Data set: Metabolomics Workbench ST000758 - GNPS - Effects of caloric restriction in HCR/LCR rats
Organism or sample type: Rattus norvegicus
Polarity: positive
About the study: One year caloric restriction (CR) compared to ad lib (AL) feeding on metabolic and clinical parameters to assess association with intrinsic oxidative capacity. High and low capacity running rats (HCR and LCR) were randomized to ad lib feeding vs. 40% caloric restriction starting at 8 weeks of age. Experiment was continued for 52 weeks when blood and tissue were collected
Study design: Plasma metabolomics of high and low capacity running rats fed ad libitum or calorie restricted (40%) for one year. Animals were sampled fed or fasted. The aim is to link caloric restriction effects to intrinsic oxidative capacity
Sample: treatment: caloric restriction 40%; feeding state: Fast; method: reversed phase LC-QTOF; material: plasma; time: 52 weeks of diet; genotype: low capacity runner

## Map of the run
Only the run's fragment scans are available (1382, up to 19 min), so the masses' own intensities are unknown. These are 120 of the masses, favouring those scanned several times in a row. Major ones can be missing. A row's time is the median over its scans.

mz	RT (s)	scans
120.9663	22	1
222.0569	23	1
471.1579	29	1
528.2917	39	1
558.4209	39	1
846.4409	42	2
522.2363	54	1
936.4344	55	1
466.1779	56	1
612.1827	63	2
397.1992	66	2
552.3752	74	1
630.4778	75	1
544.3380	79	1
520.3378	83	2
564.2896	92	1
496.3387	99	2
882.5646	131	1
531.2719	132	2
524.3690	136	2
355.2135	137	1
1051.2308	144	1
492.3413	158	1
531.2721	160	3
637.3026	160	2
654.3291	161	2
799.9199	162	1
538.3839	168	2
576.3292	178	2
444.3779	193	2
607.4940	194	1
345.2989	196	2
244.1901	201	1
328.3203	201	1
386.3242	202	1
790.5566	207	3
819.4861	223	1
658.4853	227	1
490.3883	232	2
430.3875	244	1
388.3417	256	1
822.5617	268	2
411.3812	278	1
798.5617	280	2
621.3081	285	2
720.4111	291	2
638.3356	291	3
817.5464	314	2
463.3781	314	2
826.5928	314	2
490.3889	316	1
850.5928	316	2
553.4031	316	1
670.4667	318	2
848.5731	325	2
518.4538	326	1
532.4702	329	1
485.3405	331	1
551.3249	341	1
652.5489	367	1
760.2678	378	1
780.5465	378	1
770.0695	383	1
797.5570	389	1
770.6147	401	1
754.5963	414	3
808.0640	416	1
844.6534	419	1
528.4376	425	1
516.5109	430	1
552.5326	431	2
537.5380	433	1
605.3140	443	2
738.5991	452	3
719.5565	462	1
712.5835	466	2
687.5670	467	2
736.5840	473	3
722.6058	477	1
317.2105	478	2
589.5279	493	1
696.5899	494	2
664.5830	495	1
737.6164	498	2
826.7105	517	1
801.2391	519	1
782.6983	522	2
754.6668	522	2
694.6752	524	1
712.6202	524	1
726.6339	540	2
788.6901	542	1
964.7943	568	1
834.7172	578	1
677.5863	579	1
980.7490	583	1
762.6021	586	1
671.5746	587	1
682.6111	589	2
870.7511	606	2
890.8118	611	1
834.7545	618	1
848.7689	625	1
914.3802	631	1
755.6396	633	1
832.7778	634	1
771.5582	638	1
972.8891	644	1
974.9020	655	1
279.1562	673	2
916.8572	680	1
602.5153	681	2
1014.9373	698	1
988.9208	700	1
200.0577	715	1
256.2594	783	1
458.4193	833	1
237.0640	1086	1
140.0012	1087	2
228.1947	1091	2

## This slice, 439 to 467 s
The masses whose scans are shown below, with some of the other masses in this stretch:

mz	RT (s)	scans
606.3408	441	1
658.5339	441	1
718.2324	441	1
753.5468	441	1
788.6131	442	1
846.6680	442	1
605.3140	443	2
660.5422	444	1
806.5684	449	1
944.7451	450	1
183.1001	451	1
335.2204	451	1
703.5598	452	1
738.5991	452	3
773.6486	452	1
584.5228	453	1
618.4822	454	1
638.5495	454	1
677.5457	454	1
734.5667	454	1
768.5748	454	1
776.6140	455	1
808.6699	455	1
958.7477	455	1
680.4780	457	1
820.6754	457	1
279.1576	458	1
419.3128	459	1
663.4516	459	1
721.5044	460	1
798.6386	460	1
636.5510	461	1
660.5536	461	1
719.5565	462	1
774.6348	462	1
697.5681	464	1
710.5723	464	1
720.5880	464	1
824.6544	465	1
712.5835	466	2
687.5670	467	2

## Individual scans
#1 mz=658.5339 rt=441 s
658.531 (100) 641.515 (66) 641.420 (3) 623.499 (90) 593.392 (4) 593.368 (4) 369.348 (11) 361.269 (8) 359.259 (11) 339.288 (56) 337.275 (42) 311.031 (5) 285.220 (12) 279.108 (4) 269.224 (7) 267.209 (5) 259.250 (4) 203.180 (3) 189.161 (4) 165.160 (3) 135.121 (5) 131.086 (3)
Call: Losses from the precursor: NH3 to 641.515, H2O + NH3 to 623.499. Ranked ion formulas (unconfirmed): C36H72N3O7+ 0.22.

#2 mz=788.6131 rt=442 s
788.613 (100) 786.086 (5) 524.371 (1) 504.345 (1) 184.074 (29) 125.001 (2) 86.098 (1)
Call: [M+H]+ of PC 36:1, C44H86NO8P (rule-based lipid annotation).
Assigned peaks: 125.001 C2H6O4P+; 184.074 C5H15NO4P+; 524.371 C26H55NO7P+; 788.613 C44H87NO8P+ (precursor)

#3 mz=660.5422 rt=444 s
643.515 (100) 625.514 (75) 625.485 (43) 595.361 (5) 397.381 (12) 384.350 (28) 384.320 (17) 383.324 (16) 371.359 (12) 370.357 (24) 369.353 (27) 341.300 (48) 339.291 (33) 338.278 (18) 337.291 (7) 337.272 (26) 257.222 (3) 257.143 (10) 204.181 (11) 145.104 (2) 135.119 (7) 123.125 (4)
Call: Ion formula probably C41H72NO5+. The selected precursor is its M+2 isotope peak.

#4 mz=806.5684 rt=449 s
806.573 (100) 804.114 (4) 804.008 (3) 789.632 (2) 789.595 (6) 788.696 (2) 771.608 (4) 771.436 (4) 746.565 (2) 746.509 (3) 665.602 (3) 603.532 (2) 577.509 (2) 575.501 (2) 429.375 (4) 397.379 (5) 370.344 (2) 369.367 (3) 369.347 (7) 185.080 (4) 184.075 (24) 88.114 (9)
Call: Likely formula C46H80NO8P ([M+H]+, ion C46H81NO8P+).

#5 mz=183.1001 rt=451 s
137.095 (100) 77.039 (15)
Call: Likely formula C10H14O3 ([M+H]+, ion C10H15O3+). This scan alone may not settle the call.
Possible structures for C10H14O3 [M+H]+ (probability): spiro[1,3-dioxolane-2,5'-bicyclo[4.2.0]octane]-2'-one, O=C1CCC2(OCCO2)C2CCC12 (0.18); 1-(3,4-dimethoxyphenyl)ethanol, COc1ccc(C(C)O)cc1OC (0.04); other (0.78)
Assigned peaks: 77.039 C6H5+ (loss of C4H10O3); 137.095 C9H13O+ (loss of CH2O2)

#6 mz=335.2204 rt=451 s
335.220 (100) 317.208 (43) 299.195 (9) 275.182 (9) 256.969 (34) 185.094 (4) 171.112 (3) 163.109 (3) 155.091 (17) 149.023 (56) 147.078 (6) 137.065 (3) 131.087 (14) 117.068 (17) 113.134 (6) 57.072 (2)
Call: Likely formula C20H30O4 ([M+H]+, ion C20H31O4+).

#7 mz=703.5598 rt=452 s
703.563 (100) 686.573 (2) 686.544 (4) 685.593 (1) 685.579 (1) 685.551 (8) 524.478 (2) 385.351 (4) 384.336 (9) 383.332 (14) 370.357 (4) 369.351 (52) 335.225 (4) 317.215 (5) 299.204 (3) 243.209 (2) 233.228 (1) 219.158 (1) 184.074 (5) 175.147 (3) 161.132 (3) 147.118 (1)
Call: Composition C47H75O4+; not identified further. Class: Steroids and steroid derivatives.
Assigned peaks: 161.132 C12H17+; 175.147 C13H19+; 299.204 C20H27O2+; 335.225 C20H31O4+; 369.351 C27H45+; 383.332 C27H43O+; 685.551 C47H73O3+ (loss of H2O); 703.563 C47H75O4+ (precursor)

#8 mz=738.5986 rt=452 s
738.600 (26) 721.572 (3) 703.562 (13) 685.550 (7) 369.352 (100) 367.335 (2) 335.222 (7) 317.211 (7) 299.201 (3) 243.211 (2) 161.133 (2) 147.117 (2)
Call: [M+NH4]+ of C47H76O5; a weak lead is CCCCCC(O)C=CC1C(O)CC(=O)C1CC=CCCCC(=O)OC1CCC2(C)C(=CCC3C2CCC2(C)C(C(C)CCCC(C)C)CCC32)C1 or something close to it.
Possible structures for C47H76O5 [M+NH4]+ (probability): CCCCCC(O)C=CC1C(O)CC(=O)C1CC=CCCCC(=O)OC1CCC2(C)C(=CCC3C2CCC2(C)C(C(C)CCCC(C)C)CCC32)C1 (0.30); other (0.70)
Assigned peaks: 317.211 C20H29O3+; 335.222 C20H31O4+; 369.352 C27H45+; 703.562 C47H75O4+ (loss of H2O + NH3); 738.600 C47H80NO5+ (precursor)

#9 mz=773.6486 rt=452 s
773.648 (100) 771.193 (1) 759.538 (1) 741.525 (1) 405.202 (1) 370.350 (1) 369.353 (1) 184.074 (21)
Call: Fragments are those of a sphingomyelin. Mass fits SM 39:1;O2, C44H89N2O6P, as [M+H]+.
Assigned peaks: 184.074 C5H15NO4P+; 369.353 C27H45+; 370.350 C26H44N+; 773.648 C44H90N2O6P+ (precursor)

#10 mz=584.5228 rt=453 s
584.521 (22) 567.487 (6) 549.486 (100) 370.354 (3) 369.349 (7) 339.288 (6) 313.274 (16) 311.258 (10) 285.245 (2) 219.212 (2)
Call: Likely formula C35H66O5 ([M+NH4]+, ion C35H70NO5+).
Assigned peaks: 311.258 C19H35O3+; 313.274 C19H37O3+; 339.288 C21H39O3+; 549.486 C35H65O4+ (loss of H2O + NH3); 584.521 C35H70NO5+ (precursor)

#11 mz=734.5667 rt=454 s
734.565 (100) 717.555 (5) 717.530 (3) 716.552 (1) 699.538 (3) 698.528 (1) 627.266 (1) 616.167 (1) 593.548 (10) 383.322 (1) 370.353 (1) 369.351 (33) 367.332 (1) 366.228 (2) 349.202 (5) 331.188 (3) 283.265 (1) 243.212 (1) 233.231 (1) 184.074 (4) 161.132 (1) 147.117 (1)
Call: Precursor ion composition C40H81NO8P+; no structure assigned.
Assigned peaks: 184.074 C5H15NO4P+; 331.188 C13H32O7P+; 349.202 C20H29O5+; 366.228 C20H32NO5+; 369.351 C27H45+; 593.548 C38H73O4+ (loss of C2H8NO4P); 699.538 C40H76O7P+ (loss of H2O + NH3); 734.565 C40H81NO8P+ (precursor)

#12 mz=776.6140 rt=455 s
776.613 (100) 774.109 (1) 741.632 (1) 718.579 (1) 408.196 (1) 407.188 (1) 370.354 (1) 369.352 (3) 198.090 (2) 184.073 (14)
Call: phosphatidylcholine; PC 35:0; C43H86NO8P; [M+H]+.
Assigned peaks: 184.073 C5H15NO4P+; 369.352 C27H45+; 718.579 C40H81NO7P+ (loss of C3H6O); 776.613 C43H87NO8P+ (precursor)

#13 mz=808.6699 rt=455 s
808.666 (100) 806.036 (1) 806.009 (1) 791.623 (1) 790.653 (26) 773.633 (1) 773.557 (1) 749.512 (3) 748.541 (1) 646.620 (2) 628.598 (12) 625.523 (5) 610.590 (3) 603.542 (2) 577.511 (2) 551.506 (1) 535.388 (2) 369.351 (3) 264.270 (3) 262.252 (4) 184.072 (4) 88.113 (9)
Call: Ion formula probably C48H90NO8+. This scan alone may not settle the call.
Assigned peaks: 88.113 C5H14N+; 262.252 C18H32N+; 264.270 C18H34N+; 369.351 C27H45+; 551.506 C35H67O4+; 773.633 C48H85O7+ (loss of H2O + NH3); 790.653 C48H88NO7+ (loss of H2O); 808.666 C48H90NO8+ (precursor)

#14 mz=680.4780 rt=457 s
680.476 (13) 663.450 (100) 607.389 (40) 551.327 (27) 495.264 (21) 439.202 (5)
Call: Likely Tris(2,4-di-tert-butylphenyl)phosphate, CC(C)(C)c1ccc(OP(=O)(Oc2ccc(C(C)(C)C)cc2C(C)(C)C)Oc2ccc(C(C)(C)C)cc2C(C)(C)C)c(C(C)(C)C)c1 or a close isomer (C42H63O4P, [M+NH4]+).
Possible structures for C42H63O4P [M+NH4]+ (probability): Tris(2,4-di-tert-butylphenyl)phosphate, CC(C)(C)c1ccc(OP(=O)(Oc2ccc(C(C)(C)C)cc2C(C)(C)C)Oc2ccc(C(C)(C)C)cc2C(C)(C)C)c(C(C)(C)C)c1 (0.36); tris(3,5-ditert-butylphenyl) phosphate, CC(C)(C)c1cc(OP(=O)(Oc2cc(C(C)(C)C)cc(C(C)(C)C)c2)Oc2cc(C(C)(C)C)cc(C(C)(C)C)c2)cc(C(C)(C)C)c1 (0.04); other (0.60)
Assigned peaks: 439.202 C26H32O4P+; 495.264 C30H40O4P+ (loss of C12H27N); 551.327 C34H48O4P+ (loss of C8H19N); 607.389 C38H56O4P+ (loss of C4H11N); 663.450 C42H64O4P+ (loss of NH3); 680.476 C42H67NO4P+ (precursor)

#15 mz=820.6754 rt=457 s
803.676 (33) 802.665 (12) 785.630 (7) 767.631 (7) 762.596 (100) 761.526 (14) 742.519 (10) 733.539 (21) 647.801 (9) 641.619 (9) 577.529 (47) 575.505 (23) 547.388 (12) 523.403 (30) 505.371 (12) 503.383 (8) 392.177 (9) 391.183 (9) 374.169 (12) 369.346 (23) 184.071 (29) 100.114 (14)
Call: Losses from the precursor: H2O to 802.665. By mass alone: 100.114 C6H14N+.

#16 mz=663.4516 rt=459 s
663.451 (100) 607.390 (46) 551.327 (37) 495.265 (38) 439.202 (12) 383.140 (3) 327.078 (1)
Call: Comes out with scan 14, and together they fit one molecule, C42H63O4P, as [M+NH4]+ there and [M+H]+ here. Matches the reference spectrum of Tris(2,4-di-tert-butylphenyl)phosphate. Formula C42H63O4P, ion [M+H]+, structure P(=O)(Oc1ccc(C(C)(C)C)cc1C(C)(C)C)(Oc1ccc(C(C)(C)C)cc1C(C)(C)C)Oc1ccc(C(C)(C)C)cc1C(C)(C)C.
Assigned peaks: 383.140 C22H24O4P+; 439.202 C26H32O4P+; 495.265 C30H40O4P+ (loss of C12H24); 551.327 C34H48O4P+ (loss of C8H16); 607.390 C38H56O4P+ (loss of C4H8); 663.451 C42H64O4P+ (precursor)

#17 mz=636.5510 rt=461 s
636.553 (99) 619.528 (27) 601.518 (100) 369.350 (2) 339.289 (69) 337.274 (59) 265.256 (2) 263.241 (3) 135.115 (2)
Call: DG 18:1_18:2, C39H70O5, [M+NH4]+; diacylglycerol by its class-specific fragments.
Assigned peaks: 337.274 C21H37O3+; 339.289 C21H39O3+; 601.518 C39H69O4+ (loss of H2O + NH3); 619.528 C39H71O5+ (loss of NH3); 636.553 C39H74NO5+ (precursor)

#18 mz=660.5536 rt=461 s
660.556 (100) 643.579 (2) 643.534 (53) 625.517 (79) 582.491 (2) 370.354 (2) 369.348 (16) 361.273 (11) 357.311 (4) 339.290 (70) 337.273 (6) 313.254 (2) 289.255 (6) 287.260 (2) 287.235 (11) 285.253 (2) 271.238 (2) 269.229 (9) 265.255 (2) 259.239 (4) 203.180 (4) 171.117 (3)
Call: DG 18:1_20:4, C41H70O5, [M+NH4]+; diacylglycerol by its class-specific fragments.
Assigned peaks: 203.180 C15H23+; 269.229 C20H29+; 287.235 C20H31O+; 289.255 C20H33O+; 337.273 C21H37O3+; 339.290 C21H39O3+; 361.273 C23H37O3+; 625.517 C41H69O4+ (loss of H2O + NH3); 643.534 C41H71O5+ (loss of NH3); 660.556 C41H74NO5+ (precursor)

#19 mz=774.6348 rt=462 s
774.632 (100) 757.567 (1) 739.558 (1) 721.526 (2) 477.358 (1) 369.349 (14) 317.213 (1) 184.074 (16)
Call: Lipid: PC O-36:1 (C44H88NO7P, [M+H]+).
Assigned peaks: 184.074 C5H15NO4P+; 317.213 C20H29O3+; 774.632 C44H89NO7P+ (precursor)

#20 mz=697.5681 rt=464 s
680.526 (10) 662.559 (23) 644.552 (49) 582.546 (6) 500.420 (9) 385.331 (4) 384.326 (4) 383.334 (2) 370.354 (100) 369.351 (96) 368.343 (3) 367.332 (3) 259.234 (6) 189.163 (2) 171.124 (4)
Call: Ranked ion formulas (unconfirmed): C40H77N2O7+ 0.12.

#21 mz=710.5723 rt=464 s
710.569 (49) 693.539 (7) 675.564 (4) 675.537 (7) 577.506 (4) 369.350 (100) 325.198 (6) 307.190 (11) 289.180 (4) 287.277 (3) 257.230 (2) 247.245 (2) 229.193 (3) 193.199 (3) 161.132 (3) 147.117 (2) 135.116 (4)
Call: Ion formula probably C45H76NO5+.
Assigned peaks: 289.180 C18H25O3+; 307.190 C18H27O4+; 325.198 C25H25+; 369.350 C27H45+; 675.537 C45H71O4+ (loss of H2O + NH3); 710.569 C45H76NO5+ (precursor)

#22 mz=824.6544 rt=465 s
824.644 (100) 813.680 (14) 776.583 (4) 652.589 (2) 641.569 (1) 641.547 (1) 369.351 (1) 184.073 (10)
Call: [M+H]+ of PC O-40:4, C48H90NO7P (rule-based lipid annotation).
Assigned peaks: 184.073 C5H15NO4P+; 369.351 C27H45+

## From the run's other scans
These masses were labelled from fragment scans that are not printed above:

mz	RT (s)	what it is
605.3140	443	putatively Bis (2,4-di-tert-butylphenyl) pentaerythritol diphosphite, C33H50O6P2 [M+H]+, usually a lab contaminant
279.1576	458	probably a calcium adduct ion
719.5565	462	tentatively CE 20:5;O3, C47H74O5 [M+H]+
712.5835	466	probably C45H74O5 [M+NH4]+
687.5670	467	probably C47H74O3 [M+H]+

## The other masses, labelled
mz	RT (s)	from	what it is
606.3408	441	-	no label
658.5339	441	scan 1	no label
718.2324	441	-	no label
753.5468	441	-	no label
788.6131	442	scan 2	PC 36:1, C44H86NO8P [M+H]+
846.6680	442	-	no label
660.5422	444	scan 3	perhaps an isotope peak of C41H72NO5+
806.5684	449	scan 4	probably C46H80NO8P [M+H]+
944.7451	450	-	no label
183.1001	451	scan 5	probably C10H14O3 [M+H]+
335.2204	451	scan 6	probably C20H30O4 [M+H]+
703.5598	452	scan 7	C47H75O4+
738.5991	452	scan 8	tentatively CCCCCC(O)C=CC1C(O)CC(=O)C1CC=CCCCC(=O)OC1CCC2(C)C(=CCC3C2CCC2(C)C(C(C)CCCC(C)C)CCC32)C1 or an isomer, C47H76O5 [M+NH4]+
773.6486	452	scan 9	SM 39:1;O2, C44H89N2O6P [M+H]+
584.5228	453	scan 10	probably C35H66O5 [M+NH4]+
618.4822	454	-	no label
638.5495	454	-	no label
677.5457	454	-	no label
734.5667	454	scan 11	C40H81NO8P+
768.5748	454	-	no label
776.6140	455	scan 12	PC 35:0, C43H86NO8P [M+H]+
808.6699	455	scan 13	tentatively C48H90NO8+
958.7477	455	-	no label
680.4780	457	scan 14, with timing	probably [M+NH4]+ of the molecule that gives 663.4516 (putatively Tris(2,4-di-tert-butylphenyl)phosphate), usually a lab contaminant
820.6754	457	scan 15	no label
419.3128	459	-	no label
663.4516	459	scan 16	putatively Tris(2,4-di-tert-butylphenyl)phosphate, C42H63O4P [M+H]+, usually a lab contaminant
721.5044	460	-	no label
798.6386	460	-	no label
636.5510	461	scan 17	DG 18:1_18:2, C39H70O5 [M+NH4]+
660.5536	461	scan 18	DG 18:1_20:4, C41H70O5 [M+NH4]+
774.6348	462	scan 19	PC O-36:1, C44H88NO7P [M+H]+
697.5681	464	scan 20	no label
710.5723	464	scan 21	tentatively C45H76NO5+
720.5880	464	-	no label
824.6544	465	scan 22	PC O-40:4, C48H90NO7P [M+H]+

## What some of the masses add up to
- At 459 s, 2 masses probably come from one molecule, putatively Tris(2,4-di-tert-butylphenyl)phosphate (C42H63O4P), usually a lab contaminant: 663.4516 [M+H]+ and 680.4780 [M+NH4]+.